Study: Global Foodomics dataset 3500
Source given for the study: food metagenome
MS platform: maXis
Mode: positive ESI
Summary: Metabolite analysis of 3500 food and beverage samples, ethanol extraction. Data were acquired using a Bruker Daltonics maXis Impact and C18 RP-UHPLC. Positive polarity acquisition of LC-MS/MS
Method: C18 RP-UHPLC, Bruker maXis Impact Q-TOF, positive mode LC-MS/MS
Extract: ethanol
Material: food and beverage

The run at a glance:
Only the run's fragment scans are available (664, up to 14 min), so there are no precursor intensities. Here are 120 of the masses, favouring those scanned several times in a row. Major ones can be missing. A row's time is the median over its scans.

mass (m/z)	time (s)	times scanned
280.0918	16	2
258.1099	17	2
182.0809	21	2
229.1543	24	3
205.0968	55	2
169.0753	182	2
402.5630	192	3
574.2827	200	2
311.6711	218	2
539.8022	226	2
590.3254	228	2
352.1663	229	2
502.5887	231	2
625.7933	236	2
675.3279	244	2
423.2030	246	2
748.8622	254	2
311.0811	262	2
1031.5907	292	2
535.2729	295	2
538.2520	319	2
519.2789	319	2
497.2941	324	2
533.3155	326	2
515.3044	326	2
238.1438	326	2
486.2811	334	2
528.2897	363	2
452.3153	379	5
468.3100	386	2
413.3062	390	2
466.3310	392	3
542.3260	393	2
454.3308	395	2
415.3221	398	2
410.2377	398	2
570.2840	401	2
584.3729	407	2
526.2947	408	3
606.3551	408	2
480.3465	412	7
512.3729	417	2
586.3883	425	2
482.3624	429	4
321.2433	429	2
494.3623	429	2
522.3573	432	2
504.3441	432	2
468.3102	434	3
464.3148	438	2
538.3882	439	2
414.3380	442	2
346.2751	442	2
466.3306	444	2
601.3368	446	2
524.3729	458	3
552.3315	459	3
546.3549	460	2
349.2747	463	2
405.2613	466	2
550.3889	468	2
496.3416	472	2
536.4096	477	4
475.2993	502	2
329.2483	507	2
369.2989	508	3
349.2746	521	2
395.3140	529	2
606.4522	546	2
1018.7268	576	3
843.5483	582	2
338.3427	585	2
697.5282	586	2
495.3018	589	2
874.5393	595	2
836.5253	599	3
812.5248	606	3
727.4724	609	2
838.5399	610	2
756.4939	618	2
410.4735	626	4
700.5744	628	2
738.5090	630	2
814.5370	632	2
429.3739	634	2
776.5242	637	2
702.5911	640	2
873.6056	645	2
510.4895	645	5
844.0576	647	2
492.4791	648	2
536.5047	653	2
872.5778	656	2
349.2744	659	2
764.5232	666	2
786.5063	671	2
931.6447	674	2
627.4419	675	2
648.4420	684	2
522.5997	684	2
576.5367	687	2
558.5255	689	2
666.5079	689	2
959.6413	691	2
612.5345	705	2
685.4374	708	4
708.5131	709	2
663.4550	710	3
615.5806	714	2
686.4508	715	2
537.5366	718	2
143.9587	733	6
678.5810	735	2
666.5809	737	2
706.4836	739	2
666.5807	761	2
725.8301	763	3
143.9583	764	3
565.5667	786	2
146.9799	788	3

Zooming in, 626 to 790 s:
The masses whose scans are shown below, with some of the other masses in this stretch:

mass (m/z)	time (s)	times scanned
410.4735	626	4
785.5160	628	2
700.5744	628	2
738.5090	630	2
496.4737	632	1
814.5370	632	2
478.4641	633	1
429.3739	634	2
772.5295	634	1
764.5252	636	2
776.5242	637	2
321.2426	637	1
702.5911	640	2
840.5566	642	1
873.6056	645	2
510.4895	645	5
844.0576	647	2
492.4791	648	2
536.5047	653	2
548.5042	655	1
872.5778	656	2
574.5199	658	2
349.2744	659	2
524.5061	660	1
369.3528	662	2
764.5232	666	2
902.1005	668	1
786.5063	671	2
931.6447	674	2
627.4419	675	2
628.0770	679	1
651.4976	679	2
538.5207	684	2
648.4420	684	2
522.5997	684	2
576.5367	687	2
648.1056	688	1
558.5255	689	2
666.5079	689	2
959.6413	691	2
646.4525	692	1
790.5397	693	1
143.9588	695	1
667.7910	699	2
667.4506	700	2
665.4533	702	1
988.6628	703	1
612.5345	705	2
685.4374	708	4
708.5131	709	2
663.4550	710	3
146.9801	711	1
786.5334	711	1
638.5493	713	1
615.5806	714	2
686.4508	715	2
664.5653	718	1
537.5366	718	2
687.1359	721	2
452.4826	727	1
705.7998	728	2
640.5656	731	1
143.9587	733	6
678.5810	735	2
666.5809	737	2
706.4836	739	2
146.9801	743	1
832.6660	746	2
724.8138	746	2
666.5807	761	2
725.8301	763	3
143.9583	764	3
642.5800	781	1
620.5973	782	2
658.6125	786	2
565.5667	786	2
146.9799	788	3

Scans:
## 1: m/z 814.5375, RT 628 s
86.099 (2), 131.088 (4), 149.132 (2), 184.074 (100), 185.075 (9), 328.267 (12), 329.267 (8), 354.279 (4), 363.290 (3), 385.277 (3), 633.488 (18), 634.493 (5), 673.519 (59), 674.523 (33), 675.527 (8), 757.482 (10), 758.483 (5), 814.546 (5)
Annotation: The ion is C47H77NO8P+. (p = 0.99). Likely class: Glycerophospholipids.
Peak formulas, by exact mass: 184.074 C5H15NO4P+; 329.267 C19H37O4+; 673.519 C45H69O4+ (loss of C2H8NO4P); 757.482 C44H70O8P+ (loss of C3H7N); 814.546 precursor

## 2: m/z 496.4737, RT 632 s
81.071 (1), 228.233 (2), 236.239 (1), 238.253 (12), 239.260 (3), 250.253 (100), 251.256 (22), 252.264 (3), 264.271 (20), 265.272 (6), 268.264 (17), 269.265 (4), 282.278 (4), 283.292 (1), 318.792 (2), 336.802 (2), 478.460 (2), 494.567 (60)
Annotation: Tentatively the lipid Cer 31:1;O2 (C31H61NO3, [M+H]+). (p = 0.50).
Peak formulas, by exact mass: 238.253 C16H32N+; 250.253 C17H32N+; 264.271 C18H34N+; 268.264 C17H34NO+; 282.278 C18H36NO+

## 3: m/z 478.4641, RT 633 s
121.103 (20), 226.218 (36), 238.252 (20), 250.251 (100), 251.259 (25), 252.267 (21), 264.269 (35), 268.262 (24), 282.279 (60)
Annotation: Lipid: Cer 31:1;O2 (C31H61NO3, [M+H-H2O]+).
Peak formulas, by exact mass: 226.218 C14H28NO+; 238.252 C16H32N+; 250.251 C17H32N+; 252.267 C17H34N+; 264.269 C18H34N+; 268.262 C17H34NO+; 282.279 C18H36NO+ (loss of C13H24O)

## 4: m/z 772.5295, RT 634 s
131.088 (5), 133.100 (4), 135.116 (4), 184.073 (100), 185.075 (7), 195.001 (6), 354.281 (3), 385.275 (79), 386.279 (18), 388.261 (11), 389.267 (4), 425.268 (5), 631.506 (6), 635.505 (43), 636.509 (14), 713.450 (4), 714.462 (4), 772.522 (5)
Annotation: The ion is C45H75NO7P+. (p = 0.97). Likely class: Glycerophospholipids.
Peak formulas, by exact mass: 135.116 C10H15+; 184.073 C5H15NO4P+; 385.275 C25H37O3+; 713.450 C42H66O7P+ (loss of C3H9N); 772.522 precursor

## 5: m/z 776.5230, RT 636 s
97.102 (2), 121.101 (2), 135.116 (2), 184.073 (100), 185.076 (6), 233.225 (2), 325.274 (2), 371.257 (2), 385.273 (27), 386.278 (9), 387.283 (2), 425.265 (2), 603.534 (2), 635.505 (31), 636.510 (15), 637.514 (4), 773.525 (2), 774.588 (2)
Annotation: The ion is C44H75NO8P+. (p = 0.98). Likely class: Glycerophospholipids.
Peak formulas, by exact mass: 184.073 C5H15NO4P+; 635.505 C42H67O4+ (loss of C2H8NO4P)

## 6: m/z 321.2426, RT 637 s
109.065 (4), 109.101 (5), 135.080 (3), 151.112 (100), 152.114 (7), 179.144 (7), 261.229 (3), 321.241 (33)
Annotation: Ion C20H33O3+, likely [M+H]+ of C20H32O3; structure open. (p = 0.87).
Peak formulas, by exact mass: 109.065 C7H9O+; 109.101 C8H13+; 151.112 C10H15O+ (loss of C10H18O2); 179.144 C12H19O+ (loss of C8H14O2); 321.241 precursor
Structure candidates for C20H32O3 [M+H]+, most likely first: 11-(3,4-dimethyl-5-propylfuran-2-yl)undec-10-enoic acid, CCCc1oc(C=CCCCCCCCCC(=O)O)c(C)c1C 0.36; something else 0.64

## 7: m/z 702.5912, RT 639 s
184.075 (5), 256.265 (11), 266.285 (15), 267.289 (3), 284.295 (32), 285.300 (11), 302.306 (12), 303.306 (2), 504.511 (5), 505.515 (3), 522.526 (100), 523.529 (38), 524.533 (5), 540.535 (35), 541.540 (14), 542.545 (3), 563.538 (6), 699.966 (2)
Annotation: Tentative: HexCer 34:0;O2 (C40H79NO8, [M+H]+). Sum composition; the individual chains are not resolved. Compound class: hexosylceramide.
Peak formulas, by exact mass: 256.265 C16H34NO+; 266.285 C18H36N+; 284.295 C18H38NO+; 504.511 C34H66NO+ (loss of C6H14O7); 522.526 C34H68NO2+ (loss of C6H12O6); 540.535 C34H70NO3+ (loss of C6H10O5)

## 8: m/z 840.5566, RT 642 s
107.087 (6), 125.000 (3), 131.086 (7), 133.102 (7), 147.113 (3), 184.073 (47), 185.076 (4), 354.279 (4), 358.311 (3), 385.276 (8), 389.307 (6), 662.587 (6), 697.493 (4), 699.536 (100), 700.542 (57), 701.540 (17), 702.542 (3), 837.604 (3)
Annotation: The ion is C49H79NO8P+. (p = 0.99). Likely class: Glycerophospholipids.
Peak formulas, by exact mass: 107.087 C8H11+; 131.086 C10H11+; 133.102 C10H13+; 184.073 C5H15NO4P+; 389.307 C25H41O3+; 662.587 C45H76NO2+ (loss of C4H3O6P); 699.536 C47H71O4+ (loss of C2H8NO4P); 700.542 C43H75NO4P+ (loss of C6H4O4)

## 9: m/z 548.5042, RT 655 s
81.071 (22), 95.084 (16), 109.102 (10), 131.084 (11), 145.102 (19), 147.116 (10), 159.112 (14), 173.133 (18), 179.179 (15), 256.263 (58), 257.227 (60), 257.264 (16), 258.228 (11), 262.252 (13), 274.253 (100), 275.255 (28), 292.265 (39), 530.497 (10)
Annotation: Ion C35H66NO3+, likely [M+H]+ of C35H65NO3; structure open. (p = 0.97). Likely class: Sphingolipids.
Peak formulas, by exact mass: 109.102 C8H13+; 145.102 C11H13+; 147.116 C11H15+; 173.133 C13H17+; 179.179 C13H23+; 256.263 C16H34NO+; 257.227 C19H29+; 262.252 C18H32N+; 274.253 C19H32N+; 292.265 C19H34NO+

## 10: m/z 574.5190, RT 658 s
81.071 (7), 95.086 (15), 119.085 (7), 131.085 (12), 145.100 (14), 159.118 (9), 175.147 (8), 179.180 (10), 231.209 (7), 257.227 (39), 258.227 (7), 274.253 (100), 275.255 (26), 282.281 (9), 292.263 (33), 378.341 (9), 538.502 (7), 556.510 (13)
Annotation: Probably Cer 37:4;O2, C37H67NO3, as [M+H]+. (p = 0.75).
Peak formulas, by exact mass: 95.086 C7H11+; 119.085 C9H11+; 131.085 C10H11+; 175.147 C13H19+; 179.180 C13H23+; 231.209 C17H27+; 257.227 C19H29+; 274.253 C19H32N+; 292.263 C19H34NO+; 538.502 C37H64NO+ (loss of 2 H2O); 556.510 C37H66NO2+ (loss of H2O)

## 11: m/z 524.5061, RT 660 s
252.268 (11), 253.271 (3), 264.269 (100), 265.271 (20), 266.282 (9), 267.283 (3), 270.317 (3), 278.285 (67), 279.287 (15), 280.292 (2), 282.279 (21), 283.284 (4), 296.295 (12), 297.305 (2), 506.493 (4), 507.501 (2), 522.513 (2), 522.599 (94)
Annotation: ceramide; Cer 33:1;O2; C33H65NO3; [M+H]+.
Peak formulas, by exact mass: 252.268 C17H34N+; 264.269 C18H34N+; 266.282 C18H36N+; 278.285 C19H36N+; 282.279 C18H36NO+; 296.295 C19H38NO+

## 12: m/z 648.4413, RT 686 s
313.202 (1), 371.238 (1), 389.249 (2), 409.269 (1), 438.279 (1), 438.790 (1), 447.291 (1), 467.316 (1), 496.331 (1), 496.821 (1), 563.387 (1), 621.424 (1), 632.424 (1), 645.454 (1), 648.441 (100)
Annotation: Ion formula probably C39H63NNaO3S+. This scan alone may not settle the call. (p = 0.58).
Peak formulas, by exact mass: 409.269 C25H38NaO3+; 438.279 C26H41NNaOS+; 467.316 C28H46NNaOS+•; 563.387 C35H56NaO2S+ (loss of C4H7NO); 632.424 C39H61NaO3S+•; 648.441 precursor

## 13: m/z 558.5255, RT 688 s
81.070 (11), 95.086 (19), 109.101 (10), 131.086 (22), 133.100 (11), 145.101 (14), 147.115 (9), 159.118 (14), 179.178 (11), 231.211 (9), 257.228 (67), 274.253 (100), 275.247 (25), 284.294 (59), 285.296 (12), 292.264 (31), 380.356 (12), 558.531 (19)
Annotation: Tentatively the lipid Cer 37:3;O2 (C37H69NO3, [M+H-H2O]+). (p = 0.58).
Peak formulas, by exact mass: 81.070 C6H9+; 95.086 C7H11+; 109.101 C8H13+; 131.086 C10H11+; 145.101 C11H13+; 159.118 C12H15+; 179.178 C13H23+; 231.211 C17H27+; 257.228 C19H29+; 274.253 C19H32N+; 284.294 C18H38NO+; 292.264 C19H34NO+; 558.531 precursor

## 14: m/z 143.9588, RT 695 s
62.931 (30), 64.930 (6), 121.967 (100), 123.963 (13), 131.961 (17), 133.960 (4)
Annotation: Likely inorganic or metal-containing ion. (p = 0.80)

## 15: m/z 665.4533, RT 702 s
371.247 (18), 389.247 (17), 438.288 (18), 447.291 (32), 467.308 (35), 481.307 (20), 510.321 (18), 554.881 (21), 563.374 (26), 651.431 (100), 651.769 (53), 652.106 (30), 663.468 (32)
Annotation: Ion formula probably C42H64O4P+. The selected precursor is its M+2 isotope peak.

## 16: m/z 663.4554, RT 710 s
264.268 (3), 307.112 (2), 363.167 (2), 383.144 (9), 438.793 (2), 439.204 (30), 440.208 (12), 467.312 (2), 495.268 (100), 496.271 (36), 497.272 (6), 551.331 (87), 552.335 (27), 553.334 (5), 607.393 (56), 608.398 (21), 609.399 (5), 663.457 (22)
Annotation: Putatively Tris(2,4-di-tert-butylphenyl)phosphate (C42H63O4P, [M+H]+): CC(C)(C)c1ccc(OP(=O)(Oc2ccc(C(C)(C)C)cc2C(C)(C)C)Oc2ccc(C(C)(C)C)cc2C(C)(C)C)c(C(C)(C)C)c1. Compound class: Organic phosphoric acids and derivatives.
Peak formulas, by exact mass: 439.204 C26H32O4P+; 495.268 C30H40O4P+ (loss of C12H24); 551.331 C34H48O4P+ (loss of C8H16); 607.393 C38H56O4P+ (loss of C4H8); 663.457 precursor

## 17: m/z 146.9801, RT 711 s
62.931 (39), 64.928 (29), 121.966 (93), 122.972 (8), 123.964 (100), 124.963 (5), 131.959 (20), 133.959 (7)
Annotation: Likely inorganic or metal-containing ion. (p = 0.80)

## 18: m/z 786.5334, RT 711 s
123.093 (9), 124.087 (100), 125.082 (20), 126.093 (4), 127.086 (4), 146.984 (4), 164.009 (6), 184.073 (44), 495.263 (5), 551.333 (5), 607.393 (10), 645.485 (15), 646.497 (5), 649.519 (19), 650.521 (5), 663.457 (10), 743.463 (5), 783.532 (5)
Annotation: Ion formula probably C42H77NO10P+. This scan alone may not settle the call.

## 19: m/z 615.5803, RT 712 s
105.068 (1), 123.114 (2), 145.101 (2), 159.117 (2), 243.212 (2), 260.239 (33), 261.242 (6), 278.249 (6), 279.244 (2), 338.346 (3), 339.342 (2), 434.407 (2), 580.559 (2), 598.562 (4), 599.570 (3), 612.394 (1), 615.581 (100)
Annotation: Ion formula probably C38H76N2NaO2+. This scan alone may not settle the call. (p = 0.69).
Peak formulas, by exact mass: 145.101 C11H13+; 159.117 C12H15+; 243.212 C18H27+; 260.239 C18H30N+; 278.249 C18H32NO+; 279.244 C17H31N2O+; 615.581 precursor
Structure candidates for C38H76N2O2 [M+Na]+, most likely first: CCCCCCCCCCCCCCCCCC(=O)NCCNC(=O)CCCCCCCCCCCCCCCCC 0.22; something else 0.78

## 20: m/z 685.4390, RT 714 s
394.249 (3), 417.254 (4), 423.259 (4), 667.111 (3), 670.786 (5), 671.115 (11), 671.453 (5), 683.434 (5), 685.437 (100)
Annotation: Elutes with scan 16, and together they fit one molecule, C42H63O4P, as [M+H]+ there and [M+Na]+ here. The ion is then C42H63NaO4P+.

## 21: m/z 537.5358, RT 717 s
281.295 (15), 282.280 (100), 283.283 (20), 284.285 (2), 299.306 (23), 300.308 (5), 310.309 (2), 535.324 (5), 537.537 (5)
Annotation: Tentatively N-[2-(hexadecanoylamino)ethyl]hexadecanamide, CCCCCCCCCCCCCCCC(=O)NCCNC(=O)CCCCCCCCCCCCCCC or a related isomer (C34H68N2O2, [M+H]+). (p = 0.68). Likely class: Fatty Acyls.
Peak formulas, by exact mass: 281.295 C18H37N2+; 282.280 C18H36NO+; 299.306 C18H39N2O+; 537.537 precursor

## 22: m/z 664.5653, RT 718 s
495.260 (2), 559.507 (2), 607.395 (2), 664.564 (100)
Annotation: The ion is C42H75NNaO3+. Another ion of the same compound would help confirm this.

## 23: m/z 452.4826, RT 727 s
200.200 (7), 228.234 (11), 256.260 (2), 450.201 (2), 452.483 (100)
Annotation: The ion is C30H62NO+. This scan alone may not settle the call.

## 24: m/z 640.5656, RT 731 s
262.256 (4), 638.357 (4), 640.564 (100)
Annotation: The ion is C40H75NNaO3+. Another ion of the same compound would help confirm this.

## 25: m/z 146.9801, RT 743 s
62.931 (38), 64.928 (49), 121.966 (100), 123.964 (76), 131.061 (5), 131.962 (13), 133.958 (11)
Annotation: Likely inorganic or metal-containing ion. (p = 0.80)

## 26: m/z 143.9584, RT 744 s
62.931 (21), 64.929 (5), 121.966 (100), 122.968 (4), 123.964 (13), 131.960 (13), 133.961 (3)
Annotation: Likely inorganic or metal-containing ion. (p = 0.80)

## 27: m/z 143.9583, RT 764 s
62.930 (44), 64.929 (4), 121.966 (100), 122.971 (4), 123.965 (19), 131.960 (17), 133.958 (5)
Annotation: Likely inorganic or metal-containing ion. (p = 0.80)

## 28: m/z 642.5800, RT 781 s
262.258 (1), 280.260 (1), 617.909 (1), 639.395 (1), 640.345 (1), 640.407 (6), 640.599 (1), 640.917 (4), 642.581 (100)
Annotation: The ion is C40H77NNaO3+. Another ion of the same compound would help confirm this.

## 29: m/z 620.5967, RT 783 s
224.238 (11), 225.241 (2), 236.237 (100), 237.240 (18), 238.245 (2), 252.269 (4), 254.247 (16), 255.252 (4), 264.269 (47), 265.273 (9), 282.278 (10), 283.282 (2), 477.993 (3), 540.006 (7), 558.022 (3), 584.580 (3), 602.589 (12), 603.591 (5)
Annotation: [M+H]+ of Cer 40:2;O2, C40H77NO3 (rule-based lipid annotation). Sum composition; the individual chains are not resolved.
Peak formulas, by exact mass: 224.238 C15H30N+; 236.237 C16H30N+; 254.247 C16H32NO+; 264.269 C18H34N+; 282.278 C18H36NO+; 602.589 C40H76NO2+ (loss of H2O)

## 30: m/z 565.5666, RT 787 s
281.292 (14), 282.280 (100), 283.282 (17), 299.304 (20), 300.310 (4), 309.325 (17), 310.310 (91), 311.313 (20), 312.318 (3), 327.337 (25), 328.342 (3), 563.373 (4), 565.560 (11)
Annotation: Tentatively N-[2-(hexadecanoylamino)ethyl]octadecanamide, CCCCCCCCCCCCCCCCCC(=O)NCCNC(=O)CCCCCCCCCCCCCCC or a related isomer (C36H72N2O2, [M+H]+). (p = 0.56). Likely class: Fatty Acyls.
Peak formulas, by exact mass: 282.280 C18H36NO+; 299.304 C18H39N2O+; 309.325 C20H41N2+; 310.310 C20H40NO+; 327.337 C20H43N2O+

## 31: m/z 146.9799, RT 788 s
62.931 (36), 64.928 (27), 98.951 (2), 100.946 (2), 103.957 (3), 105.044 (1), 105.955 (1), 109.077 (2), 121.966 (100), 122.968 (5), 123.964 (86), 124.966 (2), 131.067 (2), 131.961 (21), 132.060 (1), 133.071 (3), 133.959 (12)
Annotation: Likely inorganic or metal-containing ion. (p = 0.80)

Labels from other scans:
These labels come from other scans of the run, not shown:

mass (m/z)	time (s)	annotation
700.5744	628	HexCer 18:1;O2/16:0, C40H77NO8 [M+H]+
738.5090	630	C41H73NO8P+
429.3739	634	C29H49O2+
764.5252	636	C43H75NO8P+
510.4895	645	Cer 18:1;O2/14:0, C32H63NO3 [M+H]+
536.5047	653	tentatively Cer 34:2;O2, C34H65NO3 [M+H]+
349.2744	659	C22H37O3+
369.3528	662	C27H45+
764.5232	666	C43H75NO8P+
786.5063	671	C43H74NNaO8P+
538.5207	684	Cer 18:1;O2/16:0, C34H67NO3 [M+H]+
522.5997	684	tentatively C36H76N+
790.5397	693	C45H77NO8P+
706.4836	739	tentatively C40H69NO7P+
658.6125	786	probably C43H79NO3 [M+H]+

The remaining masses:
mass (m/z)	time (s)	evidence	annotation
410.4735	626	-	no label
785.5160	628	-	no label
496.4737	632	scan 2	tentatively Cer 31:1;O2, C31H61NO3 [M+H]+
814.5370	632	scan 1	C47H77NO8P+
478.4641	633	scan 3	Cer 31:1;O2, C31H61NO3 [M+H-H2O]+
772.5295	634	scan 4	C45H75NO7P+
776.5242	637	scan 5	C44H75NO8P+
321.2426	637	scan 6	probably C20H32O3 [M+H]+
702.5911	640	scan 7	tentatively HexCer 34:0;O2 or an isomer, C40H79NO8 [M+H]+
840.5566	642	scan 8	C49H79NO8P+
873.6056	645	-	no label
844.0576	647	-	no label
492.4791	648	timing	probably [M+H-H2O]+ of the molecule that gives 510.4895 (Cer 18:1;O2/14:0)
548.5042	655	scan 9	probably C35H65NO3 [M+H]+
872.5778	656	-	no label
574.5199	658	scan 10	likely Cer 37:4;O2, C37H67NO3 [M+H]+
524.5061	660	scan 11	Cer 33:1;O2, C33H65NO3 [M+H]+
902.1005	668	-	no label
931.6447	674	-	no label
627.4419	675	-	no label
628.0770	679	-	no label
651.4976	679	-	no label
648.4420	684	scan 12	tentatively C39H63NNaO3S+
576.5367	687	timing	probably [M+H]+ of the molecule that gives 558.5255 (tentatively Cer 37:3;O2)
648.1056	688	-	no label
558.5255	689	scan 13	tentatively Cer 37:3;O2, C37H69NO3 [M+H-H2O]+
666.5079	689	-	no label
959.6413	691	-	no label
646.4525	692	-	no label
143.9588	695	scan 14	probably an inorganic or metal-containing ion
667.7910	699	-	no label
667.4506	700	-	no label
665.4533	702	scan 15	perhaps an isotope peak of C42H64O4P+
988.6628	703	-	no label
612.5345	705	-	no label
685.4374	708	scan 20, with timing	probably [M+Na]+ of the molecule that gives 663.4550 (putatively Tris(2,4-di-tert-butylphenyl)phosphate), usually a lab contaminant
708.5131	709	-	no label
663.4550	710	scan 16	putatively Tris(2,4-di-tert-butylphenyl)phosphate, C42H63O4P [M+H]+, usually a lab contaminant
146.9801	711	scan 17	probably an inorganic or metal-containing ion
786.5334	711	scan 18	tentatively C42H77NO10P+
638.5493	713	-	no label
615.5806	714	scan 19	tentatively C38H76N2NaO2+
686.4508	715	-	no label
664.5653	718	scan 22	probably C42H75NNaO3+
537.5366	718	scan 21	tentatively N-[2-(hexadecanoylamino)ethyl]hexadecanamide or an isomer, C34H68N2O2 [M+H]+, usually a lab contaminant
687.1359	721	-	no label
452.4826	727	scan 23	probably C30H62NO+
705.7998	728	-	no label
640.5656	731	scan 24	probably C40H75NNaO3+
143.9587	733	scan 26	probably an inorganic or metal-containing ion
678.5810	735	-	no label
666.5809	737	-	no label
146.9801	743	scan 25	probably an inorganic or metal-containing ion
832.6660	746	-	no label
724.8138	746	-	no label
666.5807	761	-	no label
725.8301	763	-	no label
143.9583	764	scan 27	probably an inorganic or metal-containing ion
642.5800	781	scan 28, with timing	probably [M+Na]+ of the molecule that gives 620.5973 (Cer 40:2;O2)
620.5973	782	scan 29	Cer 40:2;O2, C40H77NO3 [M+H]+
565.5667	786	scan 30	tentatively N-[2-(hexadecanoylamino)ethyl]octadecanamide or an isomer, C36H72N2O2 [M+H]+, usually a lab contaminant
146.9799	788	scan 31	probably an inorganic or metal-containing ion

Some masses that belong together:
- At 645 s, 2 masses probably come from one molecule, Cer 18:1;O2/14:0 (C32H63NO3): 510.4895 [M+H]+ and 492.4791 [M+H-H2O]+.
- At 689 s, 2 masses probably come from one molecule, tentatively Cer 37:3;O2 (C37H69NO3): 558.5255 [M+H-H2O]+ and 576.5367 [M+H]+.
- At 710 s, 2 masses probably come from one molecule, putatively Tris(2,4-di-tert-butylphenyl)phosphate (C42H63O4P), usually a lab contaminant: 663.4550 [M+H]+ and 685.4374 [M+Na]+.
- At 782 s, 2 masses probably come from one molecule, Cer 40:2;O2 (C40H77NO3): 620.5973 [M+H]+ and 642.5800 [M+Na]+.